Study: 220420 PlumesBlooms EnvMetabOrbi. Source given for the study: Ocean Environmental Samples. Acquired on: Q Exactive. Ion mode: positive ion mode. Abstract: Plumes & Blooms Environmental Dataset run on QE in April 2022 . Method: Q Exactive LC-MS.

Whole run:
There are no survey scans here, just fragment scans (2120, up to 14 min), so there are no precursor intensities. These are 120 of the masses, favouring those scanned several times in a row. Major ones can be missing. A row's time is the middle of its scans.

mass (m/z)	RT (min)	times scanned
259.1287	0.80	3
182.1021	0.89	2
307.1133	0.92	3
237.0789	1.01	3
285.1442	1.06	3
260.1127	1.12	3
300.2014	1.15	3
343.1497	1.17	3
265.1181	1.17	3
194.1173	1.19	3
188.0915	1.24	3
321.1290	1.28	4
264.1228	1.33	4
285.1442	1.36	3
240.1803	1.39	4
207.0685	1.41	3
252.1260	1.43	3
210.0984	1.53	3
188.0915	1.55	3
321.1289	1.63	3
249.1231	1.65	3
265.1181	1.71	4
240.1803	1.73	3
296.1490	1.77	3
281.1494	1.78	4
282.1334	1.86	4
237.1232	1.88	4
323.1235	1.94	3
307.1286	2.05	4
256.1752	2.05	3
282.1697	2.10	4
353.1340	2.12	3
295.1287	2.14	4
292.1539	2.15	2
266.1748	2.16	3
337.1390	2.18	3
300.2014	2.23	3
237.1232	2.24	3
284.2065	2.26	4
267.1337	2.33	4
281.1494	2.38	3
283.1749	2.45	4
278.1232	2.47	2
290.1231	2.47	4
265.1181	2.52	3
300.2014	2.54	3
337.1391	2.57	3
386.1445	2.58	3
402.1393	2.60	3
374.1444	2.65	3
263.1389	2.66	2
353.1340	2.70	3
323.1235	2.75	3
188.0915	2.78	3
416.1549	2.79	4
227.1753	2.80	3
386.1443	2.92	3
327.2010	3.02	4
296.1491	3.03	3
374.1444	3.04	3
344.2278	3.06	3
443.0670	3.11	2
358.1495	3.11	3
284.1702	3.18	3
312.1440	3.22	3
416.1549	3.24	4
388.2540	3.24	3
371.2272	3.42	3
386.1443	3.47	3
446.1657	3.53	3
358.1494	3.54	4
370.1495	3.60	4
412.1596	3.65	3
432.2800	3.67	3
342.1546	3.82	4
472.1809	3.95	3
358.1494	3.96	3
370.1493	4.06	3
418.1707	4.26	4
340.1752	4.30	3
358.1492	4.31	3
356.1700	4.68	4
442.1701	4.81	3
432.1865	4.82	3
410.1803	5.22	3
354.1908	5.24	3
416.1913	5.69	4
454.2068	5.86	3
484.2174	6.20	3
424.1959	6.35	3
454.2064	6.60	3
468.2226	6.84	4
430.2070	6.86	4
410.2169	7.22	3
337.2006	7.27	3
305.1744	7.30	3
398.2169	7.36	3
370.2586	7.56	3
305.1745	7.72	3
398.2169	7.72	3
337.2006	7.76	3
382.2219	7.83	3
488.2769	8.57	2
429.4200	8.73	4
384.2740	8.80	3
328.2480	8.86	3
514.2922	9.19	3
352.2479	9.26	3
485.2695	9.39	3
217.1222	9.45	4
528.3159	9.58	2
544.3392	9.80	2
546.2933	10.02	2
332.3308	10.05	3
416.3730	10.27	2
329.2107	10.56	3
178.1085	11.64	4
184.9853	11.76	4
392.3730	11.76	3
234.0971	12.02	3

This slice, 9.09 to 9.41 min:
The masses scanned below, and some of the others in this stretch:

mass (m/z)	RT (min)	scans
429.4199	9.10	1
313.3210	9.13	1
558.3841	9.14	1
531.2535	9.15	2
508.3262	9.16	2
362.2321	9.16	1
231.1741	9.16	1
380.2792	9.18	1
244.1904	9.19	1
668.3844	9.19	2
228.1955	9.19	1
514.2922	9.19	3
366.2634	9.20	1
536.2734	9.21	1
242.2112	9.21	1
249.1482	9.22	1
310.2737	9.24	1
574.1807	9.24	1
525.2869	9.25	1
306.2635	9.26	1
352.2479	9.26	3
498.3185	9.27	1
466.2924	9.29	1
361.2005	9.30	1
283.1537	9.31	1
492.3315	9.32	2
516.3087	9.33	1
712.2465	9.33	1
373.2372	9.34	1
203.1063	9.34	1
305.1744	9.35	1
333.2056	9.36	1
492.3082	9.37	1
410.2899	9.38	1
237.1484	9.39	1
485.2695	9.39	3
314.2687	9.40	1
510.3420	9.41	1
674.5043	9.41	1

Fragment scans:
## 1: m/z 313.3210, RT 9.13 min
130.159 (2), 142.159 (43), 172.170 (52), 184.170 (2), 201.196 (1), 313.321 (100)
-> Ion C19H41N2O+, likely [M+H]+ of C19H40N2O; structure open. Likely class: Carboxylic acids and derivatives.
Chance of each structure for C19H40N2O [M+H]+:
CCCCCCCCNCCC(=O)NCCCCCCCC (in silico) 0.10
something else 0.90
Peak formulas, by exact mass:
313.321 C19H41N2O+ precursor
172.170 C10H22NO+ loss of C9H19N
142.159 C9H20N+ loss of C10H21NO

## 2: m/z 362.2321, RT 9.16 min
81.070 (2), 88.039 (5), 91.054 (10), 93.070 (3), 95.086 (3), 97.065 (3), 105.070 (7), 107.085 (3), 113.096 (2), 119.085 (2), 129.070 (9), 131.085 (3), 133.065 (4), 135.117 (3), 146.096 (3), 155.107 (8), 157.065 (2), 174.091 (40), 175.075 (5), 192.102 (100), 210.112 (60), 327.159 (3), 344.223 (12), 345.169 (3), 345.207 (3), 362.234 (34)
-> The ion is C21H32NO4+.
Peak formulas, by exact mass:
362.234 C21H32NO4+ precursor
344.223 C21H30NO3+ loss of H2O
210.112 C11H16NO3+ loss of C10H16O
192.102 C11H14NO2+ loss of C10H18O2
175.075 C11H11O2+ loss of C10H21NO2
174.091 C11H12NO+ loss of C10H20O3
155.107 C9H15O2+
129.070 C10H9+
105.070 C8H9+
91.054 C7H7+
88.039 C3H6NO2+

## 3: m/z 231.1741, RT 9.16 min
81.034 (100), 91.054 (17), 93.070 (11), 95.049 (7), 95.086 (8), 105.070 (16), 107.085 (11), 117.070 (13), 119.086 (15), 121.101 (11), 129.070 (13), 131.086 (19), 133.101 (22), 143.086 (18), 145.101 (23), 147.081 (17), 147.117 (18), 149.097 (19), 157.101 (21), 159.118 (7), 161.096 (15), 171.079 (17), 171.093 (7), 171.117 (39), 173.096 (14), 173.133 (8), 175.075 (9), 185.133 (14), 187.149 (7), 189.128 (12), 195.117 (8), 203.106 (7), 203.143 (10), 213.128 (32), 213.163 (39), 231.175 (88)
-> The ion is C16H23O+.
Peak formulas, by exact mass:
231.175 C16H23O+ precursor
213.163 C16H21+ loss of H2O
203.143 C14H19O+ loss of C2H4
189.128 C13H17O+ loss of C3H6
185.133 C14H17+ loss of C2H6O
173.133 C13H17+ loss of C3H6O
173.096 C12H13O+ loss of C4H10
171.117 C13H15+ loss of C3H8O
161.096 C11H13O+ loss of C5H10
159.118 C12H15+ loss of C4H8O
157.101 C12H13+ loss of C4H10O
149.097 C10H13O+ loss of C6H10
147.117 C11H15+ loss of C5H8O
147.081 C10H11O+ loss of C6H12
145.101 C11H13+ loss of C5H10O
143.086 C11H11+ loss of C5H12O
133.101 C10H13+ loss of C6H10O
131.086 C10H11+ loss of C6H12O
129.070 C10H9+ loss of C6H14O
121.101 C9H13+ loss of C7H10O
119.086 C9H11+ loss of C7H12O
117.070 C9H9+ loss of C7H14O
107.085 C8H11+ loss of C8H12O
105.070 C8H9+ loss of C8H14O
95.086 C7H11+ loss of C9H12O
95.049 C6H7O+ loss of C10H16
93.070 C7H9+ loss of C9H14O
91.054 C7H7+ loss of C9H16O
81.034 C5H5O+ loss of C11H18

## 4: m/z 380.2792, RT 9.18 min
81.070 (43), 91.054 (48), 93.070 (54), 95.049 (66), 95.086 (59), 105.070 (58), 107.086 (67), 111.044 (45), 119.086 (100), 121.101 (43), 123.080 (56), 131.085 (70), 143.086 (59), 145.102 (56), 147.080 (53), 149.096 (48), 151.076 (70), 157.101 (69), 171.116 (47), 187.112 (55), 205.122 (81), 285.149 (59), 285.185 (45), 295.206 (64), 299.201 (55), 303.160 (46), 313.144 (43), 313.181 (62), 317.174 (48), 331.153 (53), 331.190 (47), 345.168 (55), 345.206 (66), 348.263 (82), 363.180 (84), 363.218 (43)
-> The ion is C22H38NO4+.
Peak formulas, by exact mass:
299.201 C20H27O2+
295.206 C21H27O+
285.185 C19H25O2+
205.122 C13H17O2+ loss of C9H21NO2
187.112 C13H15O+
171.116 C13H15+
157.101 C12H13+
151.076 C9H11O2+
149.096 C10H13O+
147.080 C10H11O+
145.102 C11H13+
143.086 C11H11+
131.085 C10H11+
123.080 C8H11O+
121.101 C9H13+
119.086 C9H11+
111.044 C6H7O2+
107.086 C8H11+
105.070 C8H9+
95.086 C7H11+
95.049 C6H7O+
93.070 C7H9+
91.054 C7H7+
81.070 C6H9+

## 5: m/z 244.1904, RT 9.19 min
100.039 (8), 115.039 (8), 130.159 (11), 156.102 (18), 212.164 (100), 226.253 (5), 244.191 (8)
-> Ion C13H26NO3+, likely [M+H]+ of C13H25NO3; structure open. Likely class: Fatty Acyls.
Chance of each structure for C13H25NO3 [M+H]+:
methyl 4-[bis(2-methylpropyl)amino]-4-oxobutanoate, COC(=O)CCC(=O)N(CC(C)C)CC(C)C 0.24
CCCCN(CCCC)C(=O)CCC(=O)OC (in silico) 0.15
something else 0.61
Peak formulas, by exact mass:
244.191 C13H26NO3+ precursor
212.164 C12H22NO2+ loss of CH4O
156.102 C8H14NO2+ loss of C5H12O
130.159 C8H20N+ loss of C5H6O3
115.039 C5H7O3+ loss of C8H19N
100.039 C4H6NO2+ loss of C9H20O

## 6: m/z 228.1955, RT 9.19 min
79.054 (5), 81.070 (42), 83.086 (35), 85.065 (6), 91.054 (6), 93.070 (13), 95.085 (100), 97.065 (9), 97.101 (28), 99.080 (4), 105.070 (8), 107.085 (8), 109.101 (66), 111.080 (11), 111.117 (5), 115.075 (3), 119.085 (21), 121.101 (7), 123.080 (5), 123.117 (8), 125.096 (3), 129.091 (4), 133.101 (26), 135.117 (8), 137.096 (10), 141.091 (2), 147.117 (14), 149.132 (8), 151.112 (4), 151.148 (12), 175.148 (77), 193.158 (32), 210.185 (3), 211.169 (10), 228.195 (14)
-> The ion is C13H26NO2+. Likely class: Fatty Acyls.
Peak formulas, by exact mass:
228.195 C13H26NO2+ precursor
211.169 C13H23O2+ loss of NH3
193.158 C13H21O+ loss of H2O + NH3
175.148 C13H19+ loss of 2 H2O + NH3
151.148 C11H19+ loss of C2H7NO2
151.112 C10H15O+
149.132 C11H17+
147.117 C11H15+
135.117 C10H15+
133.101 C10H13+
123.117 C9H15+ loss of C4H11NO2
123.080 C8H11O+
121.101 C9H13+
119.085 C9H11+
111.117 C8H15+ loss of C5H11NO2
111.080 C7H11O+ loss of C6H15NO
109.101 C8H13+ loss of C5H13NO2
107.085 C8H11+
105.070 C8H9+
97.101 C7H13+ loss of C6H13NO2
97.065 C6H9O+ loss of C7H17NO
95.085 C7H11+ loss of C6H15NO2
93.070 C7H9+
91.054 C7H7+
85.065 C5H9O+ loss of C8H17NO
83.086 C6H11+ loss of C7H15NO2
81.070 C6H9+ loss of C7H17NO2
79.054 C6H7+

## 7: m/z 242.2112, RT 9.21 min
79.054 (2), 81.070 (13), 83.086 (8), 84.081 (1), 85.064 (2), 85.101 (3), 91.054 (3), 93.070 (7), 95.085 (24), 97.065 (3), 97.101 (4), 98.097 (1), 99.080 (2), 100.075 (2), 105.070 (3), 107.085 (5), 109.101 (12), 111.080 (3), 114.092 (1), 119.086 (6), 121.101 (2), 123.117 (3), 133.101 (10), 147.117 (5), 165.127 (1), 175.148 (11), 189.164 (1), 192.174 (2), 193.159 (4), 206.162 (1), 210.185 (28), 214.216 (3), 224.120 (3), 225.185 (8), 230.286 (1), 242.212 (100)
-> The ion is C14H28NO2+.
Peak formulas, by exact mass:
242.212 C14H28NO2+ precursor
225.185 C14H25O2+ loss of NH3
214.216 C13H28NO+ loss of CO
210.185 C13H24NO+ loss of CH4O
193.159 C13H21O+
189.164 C14H21+ loss of 2 H2O + NH3
175.148 C13H19+
165.127 C11H17O+
147.117 C11H15+
133.101 C10H13+
123.117 C9H15+ loss of C5H13NO2
121.101 C9H13+
119.086 C9H11+
114.092 C6H12NO+ loss of C8H16O
111.080 C7H11O+ loss of C7H17NO
109.101 C8H13+ loss of C6H15NO2
107.085 C8H11+
105.070 C8H9+
100.075 C5H10NO+ loss of C9H18O
99.080 C6H11O+ loss of C8H17NO
98.097 C6H12N+ loss of C8H16O2
97.101 C7H13+ loss of C7H15NO2
97.065 C6H9O+ loss of C8H19NO
95.085 C7H11+ loss of C7H17NO2
93.070 C7H9+
91.054 C7H7+
85.101 C6H13+ loss of C8H15NO2
85.064 C5H9O+ loss of C9H19NO
84.081 C5H10N+ loss of C9H18O2
83.086 C6H11+ loss of C8H17NO2
81.070 C6H9+ loss of C8H19NO2
79.054 C6H7+

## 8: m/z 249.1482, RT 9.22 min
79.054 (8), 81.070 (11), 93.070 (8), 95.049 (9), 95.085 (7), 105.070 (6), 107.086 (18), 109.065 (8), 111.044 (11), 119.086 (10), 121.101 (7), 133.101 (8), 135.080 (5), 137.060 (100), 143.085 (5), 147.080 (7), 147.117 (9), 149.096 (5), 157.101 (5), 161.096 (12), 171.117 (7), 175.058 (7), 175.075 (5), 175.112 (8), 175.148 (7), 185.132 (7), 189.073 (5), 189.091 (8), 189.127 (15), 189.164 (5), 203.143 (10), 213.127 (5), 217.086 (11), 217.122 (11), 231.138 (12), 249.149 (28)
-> Ion C15H21O3+, likely [M+H]+ of C15H20O3; structure open.
Peak formulas, by exact mass:
249.149 C15H21O3+ precursor
231.138 C15H19O2+ loss of H2O
217.122 C14H17O2+ loss of CH4O
213.127 C15H17O+ loss of 2 H2O
203.143 C14H19O+ loss of CH2O2
189.127 C13H17O+ loss of C2H4O2
189.091 C12H13O2+ loss of C3H8O
185.132 C14H17+ loss of CH2O2 + H2O
175.148 C13H19+ loss of C2H2O3
175.112 C12H15O+ loss of C3H6O2
175.075 C11H11O2+ loss of C4H10O
171.117 C13H15+ loss of C2H6O3
161.096 C11H13O+ loss of C4H8O2
157.101 C12H13+ loss of C3H8O3
149.096 C10H13O+ loss of C5H8O2
147.117 C11H15+ loss of C4H6O3
147.080 C10H11O+ loss of C5H10O2
143.085 C11H11+ loss of C4H10O3
137.060 C8H9O2+ loss of C7H12O
135.080 C9H11O+ loss of C6H10O2
133.101 C10H13+ loss of C5H8O3
121.101 C9H13+ loss of C6H8O3
119.086 C9H11+ loss of C6H10O3
111.044 C6H7O2+ loss of C9H14O
109.065 C7H9O+ loss of C8H12O2
107.086 C8H11+ loss of C7H10O3
105.070 C8H9+ loss of C7H12O3
95.085 C7H11+ loss of C8H10O3
95.049 C6H7O+ loss of C9H14O2
93.070 C7H9+ loss of C8H12O3
81.070 C6H9+ loss of C9H12O3
79.054 C6H7+ loss of C9H14O3

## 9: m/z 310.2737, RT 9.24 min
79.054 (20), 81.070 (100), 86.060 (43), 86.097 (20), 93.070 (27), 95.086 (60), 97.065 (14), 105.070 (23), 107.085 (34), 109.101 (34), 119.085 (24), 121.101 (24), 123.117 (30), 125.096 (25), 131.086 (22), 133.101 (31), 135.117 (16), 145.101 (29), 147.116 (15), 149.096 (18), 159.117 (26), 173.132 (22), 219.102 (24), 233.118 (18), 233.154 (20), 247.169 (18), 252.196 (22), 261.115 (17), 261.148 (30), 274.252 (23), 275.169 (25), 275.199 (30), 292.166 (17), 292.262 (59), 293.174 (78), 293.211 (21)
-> The ion is C19H36NO2+.
Peak formulas, by exact mass:
252.196 C15H26NO2+ loss of C4H10
159.117 C12H15+
149.096 C10H13O+
147.116 C11H15+
145.101 C11H13+
135.117 C10H15+ loss of C9H21NO2
133.101 C10H13+
131.086 C10H11+
125.096 C8H13O+ loss of C11H23NO
123.117 C9H15+ loss of C10H21NO2
121.101 C9H13+ loss of C10H23NO2
119.085 C9H11+
109.101 C8H13+
107.085 C8H11+
105.070 C8H9+
97.065 C6H9O+
95.086 C7H11+
93.070 C7H9+
81.070 C6H9+
79.054 C6H7+

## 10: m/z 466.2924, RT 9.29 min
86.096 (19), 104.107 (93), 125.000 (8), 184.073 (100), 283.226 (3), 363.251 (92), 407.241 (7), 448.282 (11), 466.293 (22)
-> Level 3: LPC 14:1 | C22H44NO7P | [M+H]+.
Peak formulas, by exact mass:
466.293 C22H45NO7P+ precursor
448.282 C22H43NO6P+ loss of H2O
184.073 C5H15NO4P+
125.000 C2H6O4P+
104.107 C5H14NO+
86.096 C5H12N+

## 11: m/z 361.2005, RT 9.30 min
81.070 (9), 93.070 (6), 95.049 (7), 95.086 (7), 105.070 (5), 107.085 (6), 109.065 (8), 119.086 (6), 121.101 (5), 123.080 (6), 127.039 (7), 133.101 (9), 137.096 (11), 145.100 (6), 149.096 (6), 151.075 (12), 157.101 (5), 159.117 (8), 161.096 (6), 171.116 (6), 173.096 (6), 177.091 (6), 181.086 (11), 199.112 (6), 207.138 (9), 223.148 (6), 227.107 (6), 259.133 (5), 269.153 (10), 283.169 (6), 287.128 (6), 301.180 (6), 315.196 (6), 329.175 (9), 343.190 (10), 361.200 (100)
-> The ion is C21H29O5+.
Peak formulas, by exact mass:
361.200 C21H29O5+ precursor
343.190 C21H27O4+ loss of H2O
329.175 C20H25O4+ loss of CH4O
315.196 C20H27O3+ loss of CH2O2
301.180 C19H25O3+ loss of C2H4O2
287.128 C17H19O4+ loss of C4H10O
283.169 C19H23O2+ loss of C2H6O3
269.153 C18H21O2+ loss of C3H8O3
259.133 C16H19O3+ loss of C5H10O2
227.107 C15H15O2+ loss of C6H14O3
223.148 C17H19+ loss of C4H10O5
207.138 C13H19O2+ loss of C8H10O3
199.112 C14H15O+ loss of C7H14O4
181.086 C10H13O3+ loss of C11H16O2
177.091 C11H13O2+ loss of C10H16O3
173.096 C12H13O+ loss of C9H16O4
171.116 C13H15+ loss of C8H14O5
161.096 C11H13O+
159.117 C12H15+
157.101 C12H13+
151.075 C9H11O2+
149.096 C10H13O+
145.100 C11H13+
137.096 C9H13O+
133.101 C10H13+
127.039 C6H7O3+
123.080 C8H11O+
121.101 C9H13+
119.086 C9H11+
109.065 C7H9O+
107.085 C8H11+
105.070 C8H9+
95.086 C7H11+
95.049 C6H7O+
93.070 C7H9+
81.070 C6H9+

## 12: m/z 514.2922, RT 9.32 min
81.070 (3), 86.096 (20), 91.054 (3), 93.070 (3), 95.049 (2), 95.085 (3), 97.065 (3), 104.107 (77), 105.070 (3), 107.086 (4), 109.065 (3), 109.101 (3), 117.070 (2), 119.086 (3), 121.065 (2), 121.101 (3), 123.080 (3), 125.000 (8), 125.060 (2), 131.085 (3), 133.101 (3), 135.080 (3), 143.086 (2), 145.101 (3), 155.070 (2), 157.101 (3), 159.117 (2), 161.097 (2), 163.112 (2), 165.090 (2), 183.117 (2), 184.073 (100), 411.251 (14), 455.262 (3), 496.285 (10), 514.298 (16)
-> lysophosphatidylcholine; LPC 18:5; C26H44NO7P; [M+H]+. Double-bond position and branching are not determined.
Peak formulas, by exact mass:
514.298 C26H45NO7P+ precursor
411.251 C19H40O7P+ loss of C7H5N
184.073 C5H15NO4P+
125.000 C2H6O4P+
104.107 C5H14NO+
86.096 C5H12N+

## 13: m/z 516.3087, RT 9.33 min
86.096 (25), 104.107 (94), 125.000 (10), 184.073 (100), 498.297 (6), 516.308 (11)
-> Level 3: LPC 18:4 | C26H46NO7P | [M+H]+. The chain is known only by its carbons and double bonds.
Peak formulas, by exact mass:
516.308 C26H47NO7P+ precursor
498.297 C26H45NO6P+ loss of H2O
184.073 C5H15NO4P+
125.000 C2H6O4P+
104.107 C5H14NO+
86.096 C5H12N+

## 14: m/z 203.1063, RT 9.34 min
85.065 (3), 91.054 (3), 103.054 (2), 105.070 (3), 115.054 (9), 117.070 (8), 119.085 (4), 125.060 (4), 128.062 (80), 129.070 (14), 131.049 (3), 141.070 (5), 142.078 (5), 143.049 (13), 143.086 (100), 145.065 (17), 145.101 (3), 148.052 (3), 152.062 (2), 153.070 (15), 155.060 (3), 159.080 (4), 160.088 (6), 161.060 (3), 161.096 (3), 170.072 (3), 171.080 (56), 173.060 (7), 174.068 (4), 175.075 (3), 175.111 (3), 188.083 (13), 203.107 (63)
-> The ion is C13H15O2+.
Peak formulas, by exact mass:
203.107 C13H15O2+ precursor
188.083 C12H12O2+•
173.060 C11H9O2+ loss of C2H6
171.080 C12H11O+ loss of CH4O
153.070 C12H9+
145.065 C10H9O+ loss of C3H6O
143.086 C11H11+ loss of C2H4O2
143.049 C10H7O+ loss of C3H8O
141.070 C11H9+ loss of C2H6O2
129.070 C10H9+ loss of C3H6O2
128.062 C10H8+•
117.070 C9H9+ loss of C4H6O2
115.054 C9H7+ loss of C4H8O2

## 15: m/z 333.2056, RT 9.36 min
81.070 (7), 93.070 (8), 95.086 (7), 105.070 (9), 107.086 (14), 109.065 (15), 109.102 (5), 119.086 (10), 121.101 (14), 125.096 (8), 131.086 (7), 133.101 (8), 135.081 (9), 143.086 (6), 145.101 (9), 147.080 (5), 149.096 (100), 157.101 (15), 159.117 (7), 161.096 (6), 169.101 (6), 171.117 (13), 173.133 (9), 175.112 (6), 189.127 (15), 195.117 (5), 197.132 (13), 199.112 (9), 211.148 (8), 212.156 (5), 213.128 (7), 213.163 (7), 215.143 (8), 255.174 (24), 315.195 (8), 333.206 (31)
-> The ion is C20H29O4+.
Peak formulas, by exact mass:
333.206 C20H29O4+ precursor
315.195 C20H27O3+ loss of H2O
255.174 C18H23O+ loss of C2H6O3
215.143 C15H19O+ loss of C5H10O3
213.163 C16H21+ loss of C4H8O4
213.128 C15H17O+ loss of C5H12O3
211.148 C16H19+ loss of C4H10O4
199.112 C14H15O+ loss of C6H14O3
197.132 C15H17+ loss of C5H12O4
189.127 C13H17O+ loss of C7H12O3
175.112 C12H15O+ loss of C8H14O3
173.133 C13H17+ loss of C7H12O4
171.117 C13H15+ loss of C7H14O4
169.101 C13H13+ loss of C7H16O4
161.096 C11H13O+ loss of C9H16O3
159.117 C12H15+ loss of C8H14O4
157.101 C12H13+ loss of C8H16O4
149.096 C10H13O+ loss of C10H16O3
147.080 C10H11O+ loss of C10H18O3
145.101 C11H13+ loss of C9H16O4
143.086 C11H11+ loss of C9H18O4
135.081 C9H11O+ loss of C11H18O3
133.101 C10H13+
131.086 C10H11+
125.096 C8H13O+
121.101 C9H13+
119.086 C9H11+
109.102 C8H13+
109.065 C7H9O+
107.086 C8H11+
105.070 C8H9+
95.086 C7H11+
93.070 C7H9+
81.070 C6H9+

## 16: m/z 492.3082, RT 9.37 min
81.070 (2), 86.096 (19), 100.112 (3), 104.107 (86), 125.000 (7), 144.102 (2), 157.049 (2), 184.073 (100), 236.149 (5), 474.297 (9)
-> Fragments are those of a lysophosphatidylcholine. Mass fits LPC 16:2, C24H46NO7P, as [M+H]+.
Peak formulas, by exact mass:
474.297 C24H45NO6P+ loss of H2O
184.073 C5H15NO4P+
125.000 C2H6O4P+
104.107 C5H14NO+
86.096 C5H12N+

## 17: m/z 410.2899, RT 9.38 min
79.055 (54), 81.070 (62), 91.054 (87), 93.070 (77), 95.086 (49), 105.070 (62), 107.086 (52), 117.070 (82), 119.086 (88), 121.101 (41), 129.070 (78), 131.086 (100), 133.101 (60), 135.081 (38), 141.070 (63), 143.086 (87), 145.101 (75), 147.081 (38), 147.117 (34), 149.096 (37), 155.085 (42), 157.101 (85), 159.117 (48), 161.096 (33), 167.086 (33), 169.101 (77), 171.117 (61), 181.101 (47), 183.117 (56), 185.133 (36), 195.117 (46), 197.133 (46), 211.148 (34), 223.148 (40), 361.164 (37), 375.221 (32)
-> The ion is C23H40NO5+.
Peak formulas, by exact mass:
223.148 C17H19+
211.148 C16H19+
197.133 C15H17+
195.117 C15H15+
185.133 C14H17+
183.117 C14H15+
181.101 C14H13+
171.117 C13H15+
169.101 C13H13+
167.086 C13H11+
161.096 C11H13O+
159.117 C12H15+
157.101 C12H13+
155.085 C12H11+
149.096 C10H13O+
147.117 C11H15+
147.081 C10H11O+
145.101 C11H13+
143.086 C11H11+
141.070 C11H9+
135.081 C9H11O+
133.101 C10H13+
131.086 C10H11+
129.070 C10H9+
121.101 C9H13+
119.086 C9H11+
117.070 C9H9+
107.086 C8H11+
105.070 C8H9+
95.086 C7H11+
93.070 C7H9+
91.054 C7H7+
81.070 C6H9+
79.055 C6H7+

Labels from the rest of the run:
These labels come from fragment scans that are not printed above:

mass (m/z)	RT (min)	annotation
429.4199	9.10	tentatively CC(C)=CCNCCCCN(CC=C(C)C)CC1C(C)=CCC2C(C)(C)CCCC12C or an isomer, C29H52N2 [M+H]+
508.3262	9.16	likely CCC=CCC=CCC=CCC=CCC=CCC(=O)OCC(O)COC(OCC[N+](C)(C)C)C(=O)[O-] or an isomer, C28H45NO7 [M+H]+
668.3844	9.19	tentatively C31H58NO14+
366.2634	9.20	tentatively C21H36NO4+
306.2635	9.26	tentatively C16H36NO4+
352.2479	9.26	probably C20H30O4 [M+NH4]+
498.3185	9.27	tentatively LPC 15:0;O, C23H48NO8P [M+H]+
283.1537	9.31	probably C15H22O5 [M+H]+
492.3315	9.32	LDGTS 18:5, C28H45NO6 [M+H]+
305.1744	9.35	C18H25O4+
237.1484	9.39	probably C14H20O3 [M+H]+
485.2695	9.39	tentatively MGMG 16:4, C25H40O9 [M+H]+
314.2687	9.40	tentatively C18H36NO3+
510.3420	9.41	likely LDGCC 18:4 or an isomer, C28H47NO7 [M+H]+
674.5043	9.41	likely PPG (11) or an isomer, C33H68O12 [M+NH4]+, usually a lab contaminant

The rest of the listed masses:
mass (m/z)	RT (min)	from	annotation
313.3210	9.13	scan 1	probably C19H40N2O [M+H]+
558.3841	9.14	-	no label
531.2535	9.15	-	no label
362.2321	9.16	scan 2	C21H32NO4+
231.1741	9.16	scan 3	C16H23O+
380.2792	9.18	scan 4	C22H38NO4+
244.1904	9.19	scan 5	probably C13H25NO3 [M+H]+
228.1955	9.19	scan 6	C13H26NO2+
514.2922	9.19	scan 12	LPC 18:5, C26H44NO7P [M+H]+
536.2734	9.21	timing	probably [M+Na]+ of the molecule that gives 514.2922 (LPC 18:5)
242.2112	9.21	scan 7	C14H28NO2+
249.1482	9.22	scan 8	probably C15H20O3 [M+H]+
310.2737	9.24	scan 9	C19H36NO2+
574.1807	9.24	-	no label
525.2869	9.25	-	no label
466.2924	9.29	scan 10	LPC 14:1, C22H44NO7P [M+H]+
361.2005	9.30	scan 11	C21H29O5+
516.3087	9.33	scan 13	LPC 18:4, C26H46NO7P [M+H]+
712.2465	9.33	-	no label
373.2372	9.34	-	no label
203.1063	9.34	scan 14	C13H15O2+
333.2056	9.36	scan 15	C20H29O4+
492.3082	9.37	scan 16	LPC 16:2, C24H46NO7P [M+H]+
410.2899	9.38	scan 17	C23H40NO5+

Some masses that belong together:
- At 9.19 min, 2 masses probably come from one molecule, LPC 18:5 (C26H44NO7P): 514.2922 [M+H]+ and 536.2734 [M+Na]+.